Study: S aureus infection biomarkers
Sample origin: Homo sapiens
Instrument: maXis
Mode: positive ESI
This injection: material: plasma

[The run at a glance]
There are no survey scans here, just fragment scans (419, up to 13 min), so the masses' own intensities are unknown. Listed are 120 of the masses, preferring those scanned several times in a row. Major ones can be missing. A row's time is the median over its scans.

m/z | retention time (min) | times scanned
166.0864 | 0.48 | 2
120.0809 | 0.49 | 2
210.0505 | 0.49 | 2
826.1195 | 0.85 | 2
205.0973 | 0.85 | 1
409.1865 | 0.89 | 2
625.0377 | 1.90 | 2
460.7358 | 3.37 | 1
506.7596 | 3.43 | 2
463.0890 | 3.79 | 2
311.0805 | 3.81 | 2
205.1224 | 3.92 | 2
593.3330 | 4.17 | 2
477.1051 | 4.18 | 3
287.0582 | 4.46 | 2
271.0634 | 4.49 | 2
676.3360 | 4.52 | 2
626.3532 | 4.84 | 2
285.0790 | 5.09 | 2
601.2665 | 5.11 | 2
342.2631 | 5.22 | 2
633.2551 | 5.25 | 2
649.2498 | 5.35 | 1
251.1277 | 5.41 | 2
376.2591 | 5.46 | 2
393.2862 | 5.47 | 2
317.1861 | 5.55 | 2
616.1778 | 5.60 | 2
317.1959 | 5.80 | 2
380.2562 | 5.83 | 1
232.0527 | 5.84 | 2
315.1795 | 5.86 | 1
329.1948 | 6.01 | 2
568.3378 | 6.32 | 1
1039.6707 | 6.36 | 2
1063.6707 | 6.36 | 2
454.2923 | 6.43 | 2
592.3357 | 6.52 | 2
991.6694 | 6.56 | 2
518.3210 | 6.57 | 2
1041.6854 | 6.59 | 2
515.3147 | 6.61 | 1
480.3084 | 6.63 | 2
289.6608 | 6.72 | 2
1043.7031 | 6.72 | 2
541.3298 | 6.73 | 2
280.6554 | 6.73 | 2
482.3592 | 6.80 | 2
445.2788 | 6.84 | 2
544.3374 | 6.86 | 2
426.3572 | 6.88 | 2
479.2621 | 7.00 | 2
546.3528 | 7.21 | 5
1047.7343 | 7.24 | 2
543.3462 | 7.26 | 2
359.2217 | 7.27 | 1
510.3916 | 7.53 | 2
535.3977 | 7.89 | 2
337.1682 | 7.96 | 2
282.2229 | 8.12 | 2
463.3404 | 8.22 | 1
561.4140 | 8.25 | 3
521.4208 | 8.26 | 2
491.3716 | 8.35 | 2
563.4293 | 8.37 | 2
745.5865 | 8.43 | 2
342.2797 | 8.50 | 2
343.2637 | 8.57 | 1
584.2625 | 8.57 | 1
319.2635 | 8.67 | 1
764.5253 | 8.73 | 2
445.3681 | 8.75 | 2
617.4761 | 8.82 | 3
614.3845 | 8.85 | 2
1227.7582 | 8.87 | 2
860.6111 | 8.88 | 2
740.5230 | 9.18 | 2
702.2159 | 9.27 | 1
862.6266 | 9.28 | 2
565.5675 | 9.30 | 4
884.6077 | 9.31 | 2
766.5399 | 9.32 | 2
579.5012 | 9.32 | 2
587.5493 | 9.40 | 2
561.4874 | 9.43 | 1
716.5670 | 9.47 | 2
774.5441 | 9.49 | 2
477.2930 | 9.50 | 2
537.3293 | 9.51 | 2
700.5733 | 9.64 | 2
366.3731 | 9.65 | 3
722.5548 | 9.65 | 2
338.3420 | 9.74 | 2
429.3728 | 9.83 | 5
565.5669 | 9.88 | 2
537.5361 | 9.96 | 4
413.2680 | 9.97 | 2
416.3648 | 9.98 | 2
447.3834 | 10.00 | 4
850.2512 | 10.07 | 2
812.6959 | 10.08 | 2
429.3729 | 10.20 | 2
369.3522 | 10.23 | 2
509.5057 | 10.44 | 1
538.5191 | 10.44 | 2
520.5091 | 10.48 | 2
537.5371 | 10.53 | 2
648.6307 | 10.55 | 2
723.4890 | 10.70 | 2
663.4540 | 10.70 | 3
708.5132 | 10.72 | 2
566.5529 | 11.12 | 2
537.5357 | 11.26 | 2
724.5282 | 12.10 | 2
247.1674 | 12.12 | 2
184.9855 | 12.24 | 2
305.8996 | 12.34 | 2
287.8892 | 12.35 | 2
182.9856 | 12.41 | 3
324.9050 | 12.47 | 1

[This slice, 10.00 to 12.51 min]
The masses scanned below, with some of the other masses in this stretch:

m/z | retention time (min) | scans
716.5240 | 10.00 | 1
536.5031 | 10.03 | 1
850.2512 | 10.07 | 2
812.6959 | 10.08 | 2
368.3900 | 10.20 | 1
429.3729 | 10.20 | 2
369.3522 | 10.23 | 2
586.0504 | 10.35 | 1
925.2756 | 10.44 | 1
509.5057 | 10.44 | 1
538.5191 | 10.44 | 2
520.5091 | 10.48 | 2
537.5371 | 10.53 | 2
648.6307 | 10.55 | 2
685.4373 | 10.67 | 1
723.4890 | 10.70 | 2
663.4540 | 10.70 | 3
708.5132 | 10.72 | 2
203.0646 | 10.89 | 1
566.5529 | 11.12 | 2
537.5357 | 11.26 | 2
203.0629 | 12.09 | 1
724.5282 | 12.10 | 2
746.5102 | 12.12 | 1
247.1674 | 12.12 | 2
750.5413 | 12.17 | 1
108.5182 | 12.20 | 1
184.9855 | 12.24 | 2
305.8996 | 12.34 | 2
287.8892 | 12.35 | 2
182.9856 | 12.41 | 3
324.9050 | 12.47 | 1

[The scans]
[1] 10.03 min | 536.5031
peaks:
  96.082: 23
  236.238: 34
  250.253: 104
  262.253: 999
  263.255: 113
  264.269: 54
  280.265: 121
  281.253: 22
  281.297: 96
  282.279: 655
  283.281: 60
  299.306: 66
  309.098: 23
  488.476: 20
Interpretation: Tentatively the lipid Cer 34:2;O2 (C34H65NO3, [M+H]+).
Assigned peaks: m/z 282.279 C18H36NO+ | m/z 280.265 C18H34NO+ | m/z 264.269 C18H34N+ | m/z 262.253 C18H32N+ | m/z 250.253 C17H32N+

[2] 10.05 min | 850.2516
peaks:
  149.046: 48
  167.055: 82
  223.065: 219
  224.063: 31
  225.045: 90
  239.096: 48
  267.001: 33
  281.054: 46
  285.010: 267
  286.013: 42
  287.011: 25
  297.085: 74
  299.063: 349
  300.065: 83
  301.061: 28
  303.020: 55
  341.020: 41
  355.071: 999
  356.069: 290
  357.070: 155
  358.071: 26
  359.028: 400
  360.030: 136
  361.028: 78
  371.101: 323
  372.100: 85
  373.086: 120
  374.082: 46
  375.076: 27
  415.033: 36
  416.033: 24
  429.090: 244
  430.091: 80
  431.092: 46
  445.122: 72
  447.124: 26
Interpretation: Reads as siloxane background ion.

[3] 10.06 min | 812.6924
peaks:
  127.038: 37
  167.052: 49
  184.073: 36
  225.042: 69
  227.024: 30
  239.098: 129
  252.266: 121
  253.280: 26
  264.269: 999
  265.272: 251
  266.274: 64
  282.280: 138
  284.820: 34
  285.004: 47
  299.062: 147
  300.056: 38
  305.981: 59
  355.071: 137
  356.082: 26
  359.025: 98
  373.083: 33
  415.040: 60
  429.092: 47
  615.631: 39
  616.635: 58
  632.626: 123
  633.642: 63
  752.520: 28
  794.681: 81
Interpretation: Lipid: HexCer 18:1;O2/24:0 (C48H93NO8, [M+H]+). Double-bond positions are not determined.
Assigned peaks: m/z 632.626 C46H80+• | m/z 282.280 C18H36NO+ | m/z 264.269 C18H34N+

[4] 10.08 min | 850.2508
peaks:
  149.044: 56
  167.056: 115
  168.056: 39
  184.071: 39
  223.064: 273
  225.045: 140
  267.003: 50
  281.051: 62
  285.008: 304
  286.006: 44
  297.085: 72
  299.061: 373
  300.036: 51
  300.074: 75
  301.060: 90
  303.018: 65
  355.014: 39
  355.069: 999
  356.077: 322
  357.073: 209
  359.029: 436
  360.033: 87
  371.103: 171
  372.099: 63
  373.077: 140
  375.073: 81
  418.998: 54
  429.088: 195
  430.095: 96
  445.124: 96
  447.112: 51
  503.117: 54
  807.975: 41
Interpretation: Reads as siloxane background ion.

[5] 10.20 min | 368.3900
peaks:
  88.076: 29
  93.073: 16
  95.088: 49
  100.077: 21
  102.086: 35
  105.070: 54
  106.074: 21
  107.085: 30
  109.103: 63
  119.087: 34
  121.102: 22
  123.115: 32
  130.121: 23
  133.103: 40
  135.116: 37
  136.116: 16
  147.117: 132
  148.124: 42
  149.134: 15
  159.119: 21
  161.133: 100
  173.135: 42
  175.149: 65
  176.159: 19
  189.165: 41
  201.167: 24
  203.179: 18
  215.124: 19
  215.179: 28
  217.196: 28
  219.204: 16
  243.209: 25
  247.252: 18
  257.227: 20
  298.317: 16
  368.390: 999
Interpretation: Candidate ion formulas, none certain: C24H50NO+, score 0.48. By mass alone: 161.133 C12H17+, 147.117 C11H15+, 121.102 C9H13+, 107.085 C8H11+, 105.070 C8H9+, 100.077 C5H10NO+, 88.076 C4H10NO+.

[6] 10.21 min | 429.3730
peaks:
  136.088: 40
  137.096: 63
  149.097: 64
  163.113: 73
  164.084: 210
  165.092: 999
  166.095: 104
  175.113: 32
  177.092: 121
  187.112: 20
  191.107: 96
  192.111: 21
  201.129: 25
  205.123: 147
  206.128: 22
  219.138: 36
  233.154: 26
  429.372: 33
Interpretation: C29H49O2+; most likely C29H48O2 as [M+H]+. No structure assigned.
Assigned peaks: m/z 429.372 C29H49O2+ precursor | m/z 205.123 C13H17O2+ | m/z 191.107 C12H15O2+ | m/z 177.092 C11H13O2+ | m/z 165.092 C10H13O2+ | m/z 164.084 C10H12O2+• | m/z 149.097 C10H13O+ | m/z 137.096 C9H13O+

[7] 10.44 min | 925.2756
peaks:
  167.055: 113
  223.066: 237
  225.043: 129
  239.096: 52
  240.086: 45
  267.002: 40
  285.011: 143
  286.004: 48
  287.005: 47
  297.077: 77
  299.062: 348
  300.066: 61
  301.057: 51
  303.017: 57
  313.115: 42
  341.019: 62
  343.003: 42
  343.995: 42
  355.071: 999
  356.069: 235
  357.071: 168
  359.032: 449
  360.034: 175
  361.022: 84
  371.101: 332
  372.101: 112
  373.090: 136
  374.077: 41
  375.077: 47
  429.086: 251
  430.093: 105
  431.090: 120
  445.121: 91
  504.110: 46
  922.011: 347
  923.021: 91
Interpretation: Reads as siloxane background ion.

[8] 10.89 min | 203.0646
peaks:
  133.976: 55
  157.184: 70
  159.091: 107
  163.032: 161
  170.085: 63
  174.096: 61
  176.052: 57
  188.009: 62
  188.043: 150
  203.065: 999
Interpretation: Tentative composition C11H11N2S+. The call may need more than this one scan.

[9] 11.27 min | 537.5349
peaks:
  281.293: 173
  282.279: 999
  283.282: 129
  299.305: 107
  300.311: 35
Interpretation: Tentatively N-[2-(hexadecanoylamino)ethyl]hexadecanamide, CCCCCCCCCCCCCCCC(=O)NCCNC(=O)CCCCCCCCCCCCCCC or a related isomer (C34H68N2O2, [M+H]+).
Assigned peaks: m/z 299.305 C18H39N2O+ | m/z 282.279 C18H36NO+

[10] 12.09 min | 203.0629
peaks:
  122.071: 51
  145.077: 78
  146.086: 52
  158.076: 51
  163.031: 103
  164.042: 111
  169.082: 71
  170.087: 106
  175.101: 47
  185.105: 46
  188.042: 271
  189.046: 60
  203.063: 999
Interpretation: The ion is C11H11N2S+. A better scan would help confirm this.

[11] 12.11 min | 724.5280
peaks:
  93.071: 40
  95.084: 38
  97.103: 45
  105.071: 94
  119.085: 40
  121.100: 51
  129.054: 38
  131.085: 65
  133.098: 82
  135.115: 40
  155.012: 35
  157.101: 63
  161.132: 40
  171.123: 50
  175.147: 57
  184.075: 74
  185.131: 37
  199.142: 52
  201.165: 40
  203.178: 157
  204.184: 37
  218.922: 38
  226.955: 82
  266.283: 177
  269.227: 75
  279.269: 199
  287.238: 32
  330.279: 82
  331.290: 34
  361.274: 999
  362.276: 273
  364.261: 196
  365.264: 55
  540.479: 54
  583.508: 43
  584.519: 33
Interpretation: The ion is C41H75NO7P+.
Assigned peaks: m/z 583.508 C39H67O3+ | m/z 540.479 C36H62NO2+ | m/z 364.261 C18H39NO4P+ | m/z 361.274 C23H37O3+ | m/z 330.279 C22H36NO+ | m/z 279.269 C19H35O+ | m/z 269.227 C20H29+ | m/z 266.283 C18H36N+ | m/z 184.075 C12H10NO+ | m/z 175.147 C13H19+ | m/z 161.132 C12H17+ | m/z 157.101 C12H13+ | m/z 131.085 C10H11+

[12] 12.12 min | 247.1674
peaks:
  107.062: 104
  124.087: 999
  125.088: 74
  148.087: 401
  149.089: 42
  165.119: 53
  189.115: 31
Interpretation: Tentative composition C12H19N6+.
Assigned peaks: m/z 148.087 C8H10N3+ (C4H9N3 lost) | m/z 124.087 C6H10N3+

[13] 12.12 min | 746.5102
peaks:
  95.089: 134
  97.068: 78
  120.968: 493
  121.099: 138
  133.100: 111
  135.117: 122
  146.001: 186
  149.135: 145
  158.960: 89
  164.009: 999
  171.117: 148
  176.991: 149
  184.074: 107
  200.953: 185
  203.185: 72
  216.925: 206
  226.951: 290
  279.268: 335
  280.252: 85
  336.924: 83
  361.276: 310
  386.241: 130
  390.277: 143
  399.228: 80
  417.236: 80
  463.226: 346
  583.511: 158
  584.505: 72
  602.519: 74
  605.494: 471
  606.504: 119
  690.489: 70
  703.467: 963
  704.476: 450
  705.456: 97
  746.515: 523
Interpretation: The ion is C41H74NNaO7P+. This ion alone may not settle the call.
Assigned peaks: m/z 746.515 C41H74NNaO7P+ precursor | m/z 704.476 C39H70NaO7P+• | m/z 703.467 C39H69NaO7P+ (C2H5N lost) | m/z 690.489 C40H69NO6P+ | m/z 583.511 C39H67O3+ | m/z 417.236 C19H39NaO6P+ | m/z 279.268 C19H35O+ | m/z 171.117 C13H15+ | m/z 164.009 C2H8NNaO4P+ | m/z 146.001 C4H5NO3P+ | m/z 135.117 C10H15+ | m/z 133.100 C10H13+ | m/z 120.968 C2H2O4P+

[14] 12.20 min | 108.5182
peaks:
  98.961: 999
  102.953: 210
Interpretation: Reads as inorganic or metal-containing ion. A better scan would help confirm this.

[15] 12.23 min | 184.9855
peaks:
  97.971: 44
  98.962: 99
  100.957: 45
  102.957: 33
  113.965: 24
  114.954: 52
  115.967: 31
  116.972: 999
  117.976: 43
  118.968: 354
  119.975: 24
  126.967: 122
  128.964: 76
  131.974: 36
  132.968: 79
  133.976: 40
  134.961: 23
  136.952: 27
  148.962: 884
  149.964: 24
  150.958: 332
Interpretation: Reads as inorganic or metal-containing ion.

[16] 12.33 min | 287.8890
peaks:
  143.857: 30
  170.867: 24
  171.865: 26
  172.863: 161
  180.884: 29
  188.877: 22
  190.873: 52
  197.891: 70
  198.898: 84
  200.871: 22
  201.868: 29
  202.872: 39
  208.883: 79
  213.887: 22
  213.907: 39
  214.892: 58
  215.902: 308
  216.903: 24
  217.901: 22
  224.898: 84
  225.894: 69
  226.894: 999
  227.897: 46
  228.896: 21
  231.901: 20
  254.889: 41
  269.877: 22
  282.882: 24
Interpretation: Reads as inorganic or metal-containing ion.

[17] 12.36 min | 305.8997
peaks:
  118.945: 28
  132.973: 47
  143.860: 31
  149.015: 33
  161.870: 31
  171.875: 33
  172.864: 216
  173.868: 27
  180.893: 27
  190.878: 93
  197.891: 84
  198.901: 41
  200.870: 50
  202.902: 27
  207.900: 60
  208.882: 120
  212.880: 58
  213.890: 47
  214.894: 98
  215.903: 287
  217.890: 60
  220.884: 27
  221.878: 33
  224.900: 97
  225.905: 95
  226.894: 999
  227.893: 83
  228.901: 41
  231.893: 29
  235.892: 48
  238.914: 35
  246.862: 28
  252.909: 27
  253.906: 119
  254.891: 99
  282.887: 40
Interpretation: Reads as inorganic or metal-containing ion.

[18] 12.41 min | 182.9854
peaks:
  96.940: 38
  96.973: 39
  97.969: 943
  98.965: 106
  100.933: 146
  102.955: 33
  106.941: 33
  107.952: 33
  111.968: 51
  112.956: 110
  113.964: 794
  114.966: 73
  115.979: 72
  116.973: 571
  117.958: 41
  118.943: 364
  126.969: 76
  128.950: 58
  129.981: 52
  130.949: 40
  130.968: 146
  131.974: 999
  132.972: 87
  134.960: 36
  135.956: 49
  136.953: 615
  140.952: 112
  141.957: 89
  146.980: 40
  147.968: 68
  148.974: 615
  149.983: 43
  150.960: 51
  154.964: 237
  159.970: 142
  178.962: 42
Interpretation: Reads as inorganic or metal-containing ion.

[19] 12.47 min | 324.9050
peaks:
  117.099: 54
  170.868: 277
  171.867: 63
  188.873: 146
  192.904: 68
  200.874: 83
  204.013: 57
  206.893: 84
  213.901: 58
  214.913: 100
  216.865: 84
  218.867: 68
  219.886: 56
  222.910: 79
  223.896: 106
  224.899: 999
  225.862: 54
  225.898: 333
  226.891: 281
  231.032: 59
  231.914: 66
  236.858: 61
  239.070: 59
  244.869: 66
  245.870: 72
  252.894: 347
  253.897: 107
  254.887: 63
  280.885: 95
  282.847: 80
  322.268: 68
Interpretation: Reads as inorganic or metal-containing ion.

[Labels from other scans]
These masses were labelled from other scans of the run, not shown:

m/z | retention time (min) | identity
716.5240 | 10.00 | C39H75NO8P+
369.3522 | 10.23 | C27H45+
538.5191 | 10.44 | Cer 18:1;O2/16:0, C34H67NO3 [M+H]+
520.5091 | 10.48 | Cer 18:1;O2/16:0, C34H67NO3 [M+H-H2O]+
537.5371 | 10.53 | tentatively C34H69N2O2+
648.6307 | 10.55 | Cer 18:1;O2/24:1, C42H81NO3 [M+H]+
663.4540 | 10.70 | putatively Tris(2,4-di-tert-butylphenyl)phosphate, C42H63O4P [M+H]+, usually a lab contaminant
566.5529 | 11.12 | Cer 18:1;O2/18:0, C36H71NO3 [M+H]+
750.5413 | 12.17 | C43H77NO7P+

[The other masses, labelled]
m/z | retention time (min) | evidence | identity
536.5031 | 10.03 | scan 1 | tentatively Cer 34:2;O2, C34H65NO3 [M+H]+
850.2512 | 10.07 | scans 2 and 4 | probably a siloxane background ion
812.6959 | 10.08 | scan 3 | HexCer 18:1;O2/24:0, C48H93NO8 [M+H]+
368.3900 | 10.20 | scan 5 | unlabelled
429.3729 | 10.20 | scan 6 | probably C29H48O2 [M+H]+
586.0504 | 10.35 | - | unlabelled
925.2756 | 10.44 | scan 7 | probably a siloxane background ion
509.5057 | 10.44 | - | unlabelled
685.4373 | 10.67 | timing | probably [M+Na]+ of the molecule that gives 663.4540 (putatively Tris(2,4-di-tert-butylphenyl)phosphate), usually a lab contaminant
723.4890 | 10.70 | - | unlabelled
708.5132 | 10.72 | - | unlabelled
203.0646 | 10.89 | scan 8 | tentatively C11H11N2S+
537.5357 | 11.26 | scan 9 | tentatively N-[2-(hexadecanoylamino)ethyl]hexadecanamide or an isomer, C34H68N2O2 [M+H]+, usually a lab contaminant
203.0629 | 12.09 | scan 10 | probably C11H11N2S+
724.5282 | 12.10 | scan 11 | C41H75NO7P+
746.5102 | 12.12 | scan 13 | probably C41H74NNaO7P+
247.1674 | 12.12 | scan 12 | tentatively C12H19N6+
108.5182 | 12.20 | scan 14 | probably an inorganic or metal-containing ion
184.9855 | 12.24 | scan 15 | probably an inorganic or metal-containing ion
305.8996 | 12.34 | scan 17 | probably an inorganic or metal-containing ion
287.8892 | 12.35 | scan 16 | probably an inorganic or metal-containing ion
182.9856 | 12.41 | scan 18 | probably an inorganic or metal-containing ion
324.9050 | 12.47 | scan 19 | probably an inorganic or metal-containing ion

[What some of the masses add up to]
- At 10.70 min, 2 masses probably come from one molecule, putatively Tris(2,4-di-tert-butylphenyl)phosphate (C42H63O4P), usually a lab contaminant: 663.4540 [M+H]+ and 685.4373 [M+Na]+.